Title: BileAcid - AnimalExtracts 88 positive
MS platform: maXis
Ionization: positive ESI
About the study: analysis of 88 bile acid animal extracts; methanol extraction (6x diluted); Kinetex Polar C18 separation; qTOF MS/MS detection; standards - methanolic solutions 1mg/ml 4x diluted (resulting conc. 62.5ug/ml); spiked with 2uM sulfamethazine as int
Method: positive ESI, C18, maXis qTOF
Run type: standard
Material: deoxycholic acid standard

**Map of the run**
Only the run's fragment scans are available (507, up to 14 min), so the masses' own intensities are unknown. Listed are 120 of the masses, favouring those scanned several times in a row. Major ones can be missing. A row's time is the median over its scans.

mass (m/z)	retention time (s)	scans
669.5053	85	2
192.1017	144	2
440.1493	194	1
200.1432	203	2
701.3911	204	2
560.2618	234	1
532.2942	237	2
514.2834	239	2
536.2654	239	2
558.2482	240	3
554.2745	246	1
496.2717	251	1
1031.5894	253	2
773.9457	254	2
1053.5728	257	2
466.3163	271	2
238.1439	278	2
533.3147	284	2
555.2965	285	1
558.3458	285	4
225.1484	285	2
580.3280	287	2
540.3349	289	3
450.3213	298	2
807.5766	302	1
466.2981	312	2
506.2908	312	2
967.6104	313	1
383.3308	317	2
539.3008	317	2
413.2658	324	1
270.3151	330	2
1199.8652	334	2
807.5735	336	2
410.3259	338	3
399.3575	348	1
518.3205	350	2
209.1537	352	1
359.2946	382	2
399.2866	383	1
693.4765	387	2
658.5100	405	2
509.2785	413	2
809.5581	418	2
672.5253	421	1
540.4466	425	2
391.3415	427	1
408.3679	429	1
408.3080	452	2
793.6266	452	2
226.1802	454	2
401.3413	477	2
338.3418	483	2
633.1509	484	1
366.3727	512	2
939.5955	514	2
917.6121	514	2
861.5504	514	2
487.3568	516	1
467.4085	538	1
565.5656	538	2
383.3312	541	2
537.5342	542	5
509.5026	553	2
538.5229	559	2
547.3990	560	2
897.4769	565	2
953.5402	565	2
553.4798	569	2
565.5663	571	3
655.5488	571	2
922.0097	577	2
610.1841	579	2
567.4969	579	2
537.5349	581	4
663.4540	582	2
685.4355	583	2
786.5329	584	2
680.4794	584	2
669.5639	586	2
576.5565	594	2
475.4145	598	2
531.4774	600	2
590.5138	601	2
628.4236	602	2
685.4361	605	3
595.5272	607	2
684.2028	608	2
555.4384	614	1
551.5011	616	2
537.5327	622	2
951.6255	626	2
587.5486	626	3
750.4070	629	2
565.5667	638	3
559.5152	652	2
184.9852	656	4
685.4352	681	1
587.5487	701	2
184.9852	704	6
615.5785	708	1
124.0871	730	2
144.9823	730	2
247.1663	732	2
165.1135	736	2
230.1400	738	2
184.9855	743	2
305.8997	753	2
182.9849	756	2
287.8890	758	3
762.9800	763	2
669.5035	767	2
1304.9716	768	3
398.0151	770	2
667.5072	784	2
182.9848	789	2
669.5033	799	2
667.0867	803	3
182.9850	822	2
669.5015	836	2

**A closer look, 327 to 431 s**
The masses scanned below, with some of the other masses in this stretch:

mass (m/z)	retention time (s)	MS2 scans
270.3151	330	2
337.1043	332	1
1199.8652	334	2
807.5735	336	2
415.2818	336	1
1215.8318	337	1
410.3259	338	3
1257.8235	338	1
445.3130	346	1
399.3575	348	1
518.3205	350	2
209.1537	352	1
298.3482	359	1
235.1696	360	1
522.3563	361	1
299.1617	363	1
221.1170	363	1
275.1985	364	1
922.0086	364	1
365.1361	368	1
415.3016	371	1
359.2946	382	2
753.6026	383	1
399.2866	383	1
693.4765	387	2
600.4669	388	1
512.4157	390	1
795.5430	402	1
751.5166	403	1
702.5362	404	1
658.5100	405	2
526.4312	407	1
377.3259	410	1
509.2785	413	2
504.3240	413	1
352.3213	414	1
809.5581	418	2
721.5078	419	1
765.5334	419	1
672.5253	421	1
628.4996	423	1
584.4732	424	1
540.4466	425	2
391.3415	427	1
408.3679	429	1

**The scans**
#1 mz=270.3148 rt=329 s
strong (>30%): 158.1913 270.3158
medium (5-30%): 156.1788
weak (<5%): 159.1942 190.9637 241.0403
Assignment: Ion formula C18H40N+; adduct and structure open. A better scan would help confirm this.

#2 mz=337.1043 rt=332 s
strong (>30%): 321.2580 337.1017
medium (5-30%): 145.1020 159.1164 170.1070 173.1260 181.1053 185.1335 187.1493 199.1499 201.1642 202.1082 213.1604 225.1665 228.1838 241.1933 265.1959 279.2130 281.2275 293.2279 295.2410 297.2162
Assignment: By mass alone: 159.1164 C12H15+. No confident formula. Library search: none.

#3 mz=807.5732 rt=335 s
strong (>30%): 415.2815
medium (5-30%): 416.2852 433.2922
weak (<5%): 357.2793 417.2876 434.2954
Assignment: Ion formula C48H80NaO8+; adduct and structure open. Estimated probability 1.00. Likely class: Steroids and steroid derivatives.
Assigned peaks: 433.2922 C24H42NaO5+; 415.2815 C24H40NaO4+

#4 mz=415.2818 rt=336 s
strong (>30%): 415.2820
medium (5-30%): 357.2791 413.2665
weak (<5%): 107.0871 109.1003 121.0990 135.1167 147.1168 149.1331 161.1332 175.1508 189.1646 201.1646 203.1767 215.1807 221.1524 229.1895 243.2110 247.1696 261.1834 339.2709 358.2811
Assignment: Likely Deoxycholic acid, CC(CCC(=O)O)C1CCC2C3CCC4CC(O)CCC4(C)C3CC(O)C12C or a close isomer (C24H40O4, [M+Na]+). Estimated probability 0.86. Likely class: Steroids and steroid derivatives.
Structure candidates for C24H40O4 [M+Na]+, most likely first: Deoxycholic acid, CC(CCC(=O)O)C1CCC2C3CCC4CC(O)CCC4(C)C3CC(O)C12C (0.38); ChenoDeoxyCholic acid, CC(CCC(=O)O)C1CCC2C3C(O)CC4CC(O)CCC4(C)C3CCC12C (0.08); CC(CCC(=O)O)C1CCC2C3CCC4CC(O)CCC4(C)C3C(O)CC12C (0.06); 1beta,3alpha-Dihydroxy-5beta-cholan-24-oic Acid, CC(CCC(=O)O)C1CCC2C3CCC4CC(O)CC(O)C4(C)C3CCC12C (0.04); Avideoxycholic acid, CC(CCC(=O)O)C1C(O)CC2C3CCC4CC(O)CCC4(C)C3CCC21C (0.03); none of these (0.41)
Assigned peaks: 415.2820 C24H40NaO4+ (precursor); 357.2791 C24H37O2+; 247.1696 C16H23O2+; 243.2110 C18H27+; 221.1524 C14H21O2+; 161.1332 C12H17+; 149.1331 C11H17+; 147.1168 C11H15+; 135.1167 C10H15+; 109.1003 C8H13+

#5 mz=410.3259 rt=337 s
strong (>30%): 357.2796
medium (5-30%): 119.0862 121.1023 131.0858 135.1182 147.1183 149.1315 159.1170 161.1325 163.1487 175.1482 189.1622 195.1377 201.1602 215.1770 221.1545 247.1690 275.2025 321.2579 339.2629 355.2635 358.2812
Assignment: Comes out with scan 4, and together they fit one molecule, C24H40O4, as [M+Na]+ there and [M+NH4]+ here. The ion is then C24H44NO4+.
Structure candidates for C24H40O4 [M+NH4]+, most likely first: Deoxycholic acid, CC(CCC(=O)O)C1CCC2C3CCC4CC(O)CCC4(C)C3CC(O)C12C (0.25); none of these (0.75)
Assigned peaks: 357.2796 C24H37O2+ loss of 2 H2O + NH3; 321.2579 C24H33+; 195.1377 C12H19O2+; 175.1482 C13H19+; 163.1487 C12H19+; 161.1325 C12H17+; 159.1170 C12H15+; 149.1315 C11H17+; 131.0858 C10H11+; 119.0862 C9H11+

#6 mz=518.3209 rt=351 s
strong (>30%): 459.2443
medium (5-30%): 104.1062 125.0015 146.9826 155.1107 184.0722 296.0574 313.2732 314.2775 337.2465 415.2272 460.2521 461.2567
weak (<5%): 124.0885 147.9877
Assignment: Ion formula C24H50NNaO7P+; adduct and structure open. A better scan would help confirm this.

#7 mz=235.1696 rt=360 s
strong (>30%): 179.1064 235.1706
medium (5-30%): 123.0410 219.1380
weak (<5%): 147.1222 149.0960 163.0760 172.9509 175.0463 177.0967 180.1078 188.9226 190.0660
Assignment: Precursor loses C4H8 to 179.1064. Tentative formulas, best first: C15H23O2+ 0.37. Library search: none.

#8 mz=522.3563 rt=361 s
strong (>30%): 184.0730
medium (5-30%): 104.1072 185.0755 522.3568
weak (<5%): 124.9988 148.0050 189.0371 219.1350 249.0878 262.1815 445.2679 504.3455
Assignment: Fragments are those of a lysophosphatidylcholine. Mass fits LPC 18:1, C26H52NO7P, as [M+H]+. Double-bond position and branching are not determined.
Assigned peaks: 522.3568 C26H53NO7P+ (precursor); 184.0730 C5H15NO4P+; 104.1072 C5H14NO+

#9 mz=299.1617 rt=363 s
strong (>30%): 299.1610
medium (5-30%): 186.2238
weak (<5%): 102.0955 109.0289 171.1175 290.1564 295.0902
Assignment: Ion formula C17H24NaO3+; adduct and structure open. Another ion of the same compound would help confirm this.

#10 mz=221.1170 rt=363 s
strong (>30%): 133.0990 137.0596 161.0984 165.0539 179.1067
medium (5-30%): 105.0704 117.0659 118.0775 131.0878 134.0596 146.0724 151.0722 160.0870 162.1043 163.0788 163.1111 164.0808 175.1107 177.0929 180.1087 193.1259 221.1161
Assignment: Ion formula probably C13H17O3+. The call may need more than this one scan. Estimated probability 0.84.
Assigned peaks: 221.1161 C13H17O3+ (precursor); 179.1067 C11H15O2+ loss of C2H2O; 175.1107 C12H15O+ loss of CH2O2; 165.0539 C9H9O3+ loss of C4H8; 163.1111 C11H15O+ loss of C2H2O2; 146.0724 C10H10O+•; 137.0596 C8H9O2+ loss of C5H8O; 105.0704 C8H9+

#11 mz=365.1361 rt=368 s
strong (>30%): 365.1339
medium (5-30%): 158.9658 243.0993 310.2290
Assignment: Ion formula probably C20H22NaO5+. Estimated probability 0.90.
Assigned peaks: 365.1339 C20H22NaO5+ (precursor); 243.0993 C13H16NaO3+

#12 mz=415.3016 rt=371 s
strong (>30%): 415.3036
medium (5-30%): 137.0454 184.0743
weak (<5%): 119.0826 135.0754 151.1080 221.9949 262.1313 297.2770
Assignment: By mass alone: 151.1080 C5H15N2O3+, 137.0454 C5H5N4O+. No confident formula. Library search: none.

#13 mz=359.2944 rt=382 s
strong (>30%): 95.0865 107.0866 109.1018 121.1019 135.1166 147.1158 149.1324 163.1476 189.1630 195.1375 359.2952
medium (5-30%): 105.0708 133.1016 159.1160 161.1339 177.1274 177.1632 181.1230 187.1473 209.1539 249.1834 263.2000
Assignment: Ion formula C24H39O2+; adduct and structure open. Estimated probability 1.00.
Assigned peaks: 359.2952 C24H39O2+ (precursor); 263.2000 C17H27O2+ loss of C7H12; 209.1539 C13H21O2+; 195.1375 C12H19O2+; 189.1630 C14H21+; 187.1473 C14H19+; 181.1230 C11H17O2+; 177.1632 C13H21+; 177.1274 C12H17O+; 163.1476 C12H19+; 159.1160 C12H15+; 149.1324 C11H17+; 147.1158 C11H15+; 135.1166 C10H15+; 133.1016 C10H13+; 121.1019 C9H13+; 109.1018 C8H13+

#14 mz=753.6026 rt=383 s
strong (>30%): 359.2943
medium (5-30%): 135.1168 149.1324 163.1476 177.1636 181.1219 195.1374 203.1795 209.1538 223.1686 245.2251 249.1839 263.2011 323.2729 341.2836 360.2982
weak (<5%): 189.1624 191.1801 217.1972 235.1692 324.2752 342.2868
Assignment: Ion formula C48H81O6+; adduct and structure open. Estimated probability 1.00. Likely class: Steroids and steroid derivatives.
Assigned peaks: 359.2943 C24H39O2+; 341.2836 C24H37O+; 323.2729 C24H35+; 263.2011 C17H27O2+; 249.1839 C16H25O2+; 235.1692 C15H23O2+; 223.1686 C14H23O2+; 209.1538 C13H21O2+; 203.1795 C15H23+; 195.1374 C12H19O2+; 191.1801 C14H23+; 181.1219 C11H17O2+; 177.1636 C13H21+; 163.1476 C12H19+; 149.1324 C11H17+; 135.1168 C10H15+

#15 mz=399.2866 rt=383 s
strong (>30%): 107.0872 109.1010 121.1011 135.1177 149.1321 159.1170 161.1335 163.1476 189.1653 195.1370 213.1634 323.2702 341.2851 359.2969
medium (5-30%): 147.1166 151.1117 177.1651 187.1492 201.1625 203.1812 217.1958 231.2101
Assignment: [M+Na]+, C24H40O3, C1CC2C3CCC4CC(O)CCC4(C)C3CCC2(C)C1C(C)CCC(=O)O, Lithocholic acid [level 2]. Compound class: Lipids and lipid-like molecules > Steroids and steroid derivatives.
Assigned peaks: 231.2101 C17H27+; 217.1958 C16H25+; 213.1634 C16H21+; 195.1370 C12H19O2+; 163.1476 C12H19+; 159.1170 C12H15+; 151.1117 C10H15O+; 149.1321 C11H17+; 147.1166 C11H15+; 121.1011 C9H13+; 109.1010 C8H13+

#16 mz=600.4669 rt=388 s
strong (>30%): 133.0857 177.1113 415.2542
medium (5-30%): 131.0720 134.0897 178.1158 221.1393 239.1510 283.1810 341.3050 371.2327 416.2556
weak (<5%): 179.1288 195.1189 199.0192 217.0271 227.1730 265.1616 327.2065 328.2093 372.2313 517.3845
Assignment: Tentatively Polidocanol, CCCCCCCCCCCCOCCOCCOCCOCCOCCOCCOCCOCCOCCO or a related isomer (C30H62O10, [M+NH4]+). Estimated probability 0.64. Likely class: Organooxygen compounds. A better scan would help confirm this.
Assigned peaks: 415.2542 C18H39O10+; 177.1113 C8H17O4+; 133.0857 C6H13O3+

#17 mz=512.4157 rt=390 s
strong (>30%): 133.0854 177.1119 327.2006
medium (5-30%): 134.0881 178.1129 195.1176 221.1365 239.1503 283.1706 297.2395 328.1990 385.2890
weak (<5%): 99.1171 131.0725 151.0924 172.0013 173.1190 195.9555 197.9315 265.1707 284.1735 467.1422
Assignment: Ion C26H58NO8+, likely [M+NH4]+ of C26H54O8; structure open. Estimated probability 0.94. Likely class: Organooxygen compounds.
Structure candidates for C26H54O8 [M+NH4]+, most likely first: Dodecylheptaglycol, CCCCCCCCCCCCOCCOCCOCCOCCOCCOCCOCCO (0.38); CCCCCCCCCCC(C)OCCOCCOCCOCCOCCOCCOCCO (in silico) (0.04); CCCCCCCC(CCCC)OCCOCCOCCOCCOCCOCCOCCO (0.04); none of these (0.54)
Assigned peaks: 327.2006 C14H31O8+; 195.1176 C15H15+; 177.1119 C8H17O4+; 133.0854 C6H13O3+

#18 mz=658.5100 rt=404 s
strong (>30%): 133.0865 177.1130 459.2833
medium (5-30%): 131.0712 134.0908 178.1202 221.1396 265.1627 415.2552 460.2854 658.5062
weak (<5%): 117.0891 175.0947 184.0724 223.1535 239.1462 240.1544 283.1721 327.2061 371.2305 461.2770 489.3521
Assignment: Ion formula probably C33H72NO11+. The call may need more than this one scan.

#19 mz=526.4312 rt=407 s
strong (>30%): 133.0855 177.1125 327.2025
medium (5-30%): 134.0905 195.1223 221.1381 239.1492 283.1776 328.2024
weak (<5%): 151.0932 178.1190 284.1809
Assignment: Ion C27H60NO8+, likely [M+NH4]+ of C27H56O8; structure open. Estimated probability 0.98. Likely class: Organooxygen compounds.
Structure candidates for C27H56O8 [M+NH4]+, most likely first: CCCCCCCCCCCCCOCCOCCOCCOCCOCCOCCOCCO (0.17); CCCCCCCCCCCC(C)OCCOCCOCCOCCOCCOCCOCCO (in silico) (0.09); none of these (0.74)
Assigned peaks: 239.1492 C10H23O6+; 195.1223 C8H19O5+

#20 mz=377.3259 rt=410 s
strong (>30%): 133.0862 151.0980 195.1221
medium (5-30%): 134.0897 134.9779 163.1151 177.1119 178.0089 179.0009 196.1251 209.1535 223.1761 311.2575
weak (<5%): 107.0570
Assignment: Ion C21H45O5+, likely [M+H]+ of C21H44O5; structure open. Estimated probability 0.95. Likely class: Organooxygen compounds.
Structure candidates for C21H44O5 [M+H]+, most likely first: 2-[2-[2-(2-tridecoxyethoxy)ethoxy]ethoxy]ethanol, CCCCCCCCCCCCCOCCOCCOCCOCCO (0.45); 2-[2-[2-[2-(11-methyldodecoxy)ethoxy]ethoxy]ethoxy]ethanol, CC(C)CCCCCCCCCCOCCOCCOCCOCCO (0.06); none of these (0.49)
Assigned peaks: 311.2575 C19H35O3+; 195.1221 C8H19O5+

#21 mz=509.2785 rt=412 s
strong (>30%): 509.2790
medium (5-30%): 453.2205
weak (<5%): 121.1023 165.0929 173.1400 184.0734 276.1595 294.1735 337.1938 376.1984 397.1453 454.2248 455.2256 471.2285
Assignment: Ion formula probably C29H43NaO4P+. Another ion of the same compound would help confirm this.

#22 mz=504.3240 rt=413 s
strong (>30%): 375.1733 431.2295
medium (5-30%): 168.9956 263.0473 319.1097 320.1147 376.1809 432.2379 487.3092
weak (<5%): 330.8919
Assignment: Ion formula probably C29H47NO4P+.

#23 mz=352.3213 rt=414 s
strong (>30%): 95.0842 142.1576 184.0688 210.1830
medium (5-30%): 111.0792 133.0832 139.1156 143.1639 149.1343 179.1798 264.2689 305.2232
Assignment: Ion formula probably C22H42NO2+. A better scan would help confirm this. Much of the strong signal is not assigned to this ion.

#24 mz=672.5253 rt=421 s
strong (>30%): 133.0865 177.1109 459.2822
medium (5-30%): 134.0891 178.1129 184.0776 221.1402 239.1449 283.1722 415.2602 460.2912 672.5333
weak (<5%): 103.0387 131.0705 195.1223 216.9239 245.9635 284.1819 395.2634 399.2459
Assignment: Ion formula probably C34H74NO11+. The call may need more than this one scan. Estimated probability 0.70.
Structure candidates for C34H70O11 [M+NH4]+, most likely first: CCCCCCCCCCCCCCOCCOCCOCCOCCOCCOCCOCCOCCOCCOCCO (0.31); none of these (0.69)
Assigned peaks: 221.1402 C13H19NO2+•; 133.0865 C6H13O3+; 131.0705 C6H11O3+

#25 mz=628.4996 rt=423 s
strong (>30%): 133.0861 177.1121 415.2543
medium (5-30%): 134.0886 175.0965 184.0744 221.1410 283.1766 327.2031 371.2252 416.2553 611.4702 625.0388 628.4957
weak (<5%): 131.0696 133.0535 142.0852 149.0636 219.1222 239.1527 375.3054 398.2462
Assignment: Ion C32H70NO10+, likely [M+NH4]+ of C32H66O10; structure open. Estimated probability 0.77.
Structure candidates for C32H66O10 [M+NH4]+, most likely first: CCCCCCCCCCCCCCOCCOCCOCCOCCOCCOCCOCCOCCOCCO (0.51); none of these (0.49)
Assigned peaks: 628.4957 C32H70NO10+ (precursor); 611.4702 C32H67O10+ loss of NH3; 415.2543 C18H39O10+; 327.2031 C17H29NO5+•; 221.1410 C13H19NO2+•; 177.1121 C8H17O4+; 175.0965 C8H15O4+; 133.0861 C6H13O3+

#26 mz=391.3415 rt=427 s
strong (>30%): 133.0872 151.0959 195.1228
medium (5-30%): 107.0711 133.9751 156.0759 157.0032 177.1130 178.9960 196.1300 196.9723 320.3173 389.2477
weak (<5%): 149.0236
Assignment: Ion formula probably C22H47O5+. Another ion of the same compound would help confirm this. Estimated probability 0.89.
Assigned peaks: 195.1228 C8H19O5+; 151.0959 C6H15O4+; 107.0711 C4H11O3+

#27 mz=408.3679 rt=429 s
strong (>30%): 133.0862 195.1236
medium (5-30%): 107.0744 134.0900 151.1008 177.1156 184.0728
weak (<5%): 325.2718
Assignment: Ion formula probably C22H50NO5+. The call may need more than this one scan.

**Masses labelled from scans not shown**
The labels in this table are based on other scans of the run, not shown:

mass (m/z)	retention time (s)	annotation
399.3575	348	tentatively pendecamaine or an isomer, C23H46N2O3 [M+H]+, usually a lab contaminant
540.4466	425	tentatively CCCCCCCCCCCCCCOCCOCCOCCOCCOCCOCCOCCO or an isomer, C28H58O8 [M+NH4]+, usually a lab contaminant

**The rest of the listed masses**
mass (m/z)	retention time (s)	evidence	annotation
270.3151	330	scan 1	probably C18H40N+
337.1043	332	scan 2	unlabelled
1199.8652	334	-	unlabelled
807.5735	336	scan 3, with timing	probably [2M+Na]+ of the molecule that gives 415.2818 (likely Deoxycholic acid or an isomer)
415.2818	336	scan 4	likely Deoxycholic acid or an isomer, C24H40O4 [M+Na]+
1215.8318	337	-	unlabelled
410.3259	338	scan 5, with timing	probably [M+NH4]+ of the molecule that gives 415.2818 (likely Deoxycholic acid or an isomer)
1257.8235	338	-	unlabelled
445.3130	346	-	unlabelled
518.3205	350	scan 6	probably C24H50NNaO7P+
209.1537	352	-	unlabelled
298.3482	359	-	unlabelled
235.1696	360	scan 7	unlabelled
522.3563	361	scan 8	LPC 18:1, C26H52NO7P [M+H]+
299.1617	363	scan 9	probably C17H24NaO3+
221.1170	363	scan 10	tentatively C13H17O3+
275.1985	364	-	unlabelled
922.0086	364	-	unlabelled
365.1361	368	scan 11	tentatively C20H22NaO5+
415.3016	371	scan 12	unlabelled
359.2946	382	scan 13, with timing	probably [M+H-H2O]+ of the molecule that gives 399.2866 (putatively Lithocholic acid)
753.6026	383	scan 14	C48H81O6+
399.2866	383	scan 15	putatively Lithocholic acid, C24H40O3 [M+Na]+
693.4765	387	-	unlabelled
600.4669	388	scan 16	tentatively Polidocanol or an isomer, C30H62O10 [M+NH4]+, usually a lab contaminant
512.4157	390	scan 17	probably C26H54O8 [M+NH4]+
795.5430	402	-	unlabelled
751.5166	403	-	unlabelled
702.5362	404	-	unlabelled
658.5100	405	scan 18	tentatively C33H72NO11+
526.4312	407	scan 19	probably C27H56O8 [M+NH4]+
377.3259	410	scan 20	probably C21H44O5 [M+H]+
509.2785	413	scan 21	tentatively C29H43NaO4P+
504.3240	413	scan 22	tentatively C29H47NO4P+
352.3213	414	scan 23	tentatively C22H42NO2+ (the spectrum may be mixed)
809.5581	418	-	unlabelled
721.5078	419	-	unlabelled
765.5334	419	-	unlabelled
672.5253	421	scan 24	tentatively C34H74NO11+
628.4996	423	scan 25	probably C32H66O10 [M+NH4]+
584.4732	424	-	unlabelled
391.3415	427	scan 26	tentatively C22H47O5+
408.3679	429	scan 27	tentatively C22H50NO5+

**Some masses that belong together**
- At 336 s, 3 masses probably come from one molecule, likely Deoxycholic acid or an isomer (C24H40O4): 415.2818 [M+Na]+, 410.3259 [M+NH4]+ and 807.5735 [2M+Na]+.
- At 383 s, 2 masses probably come from one molecule, putatively Lithocholic acid (C24H40O3): 399.2866 [M+Na]+ and 359.2946 [M+H-H2O]+.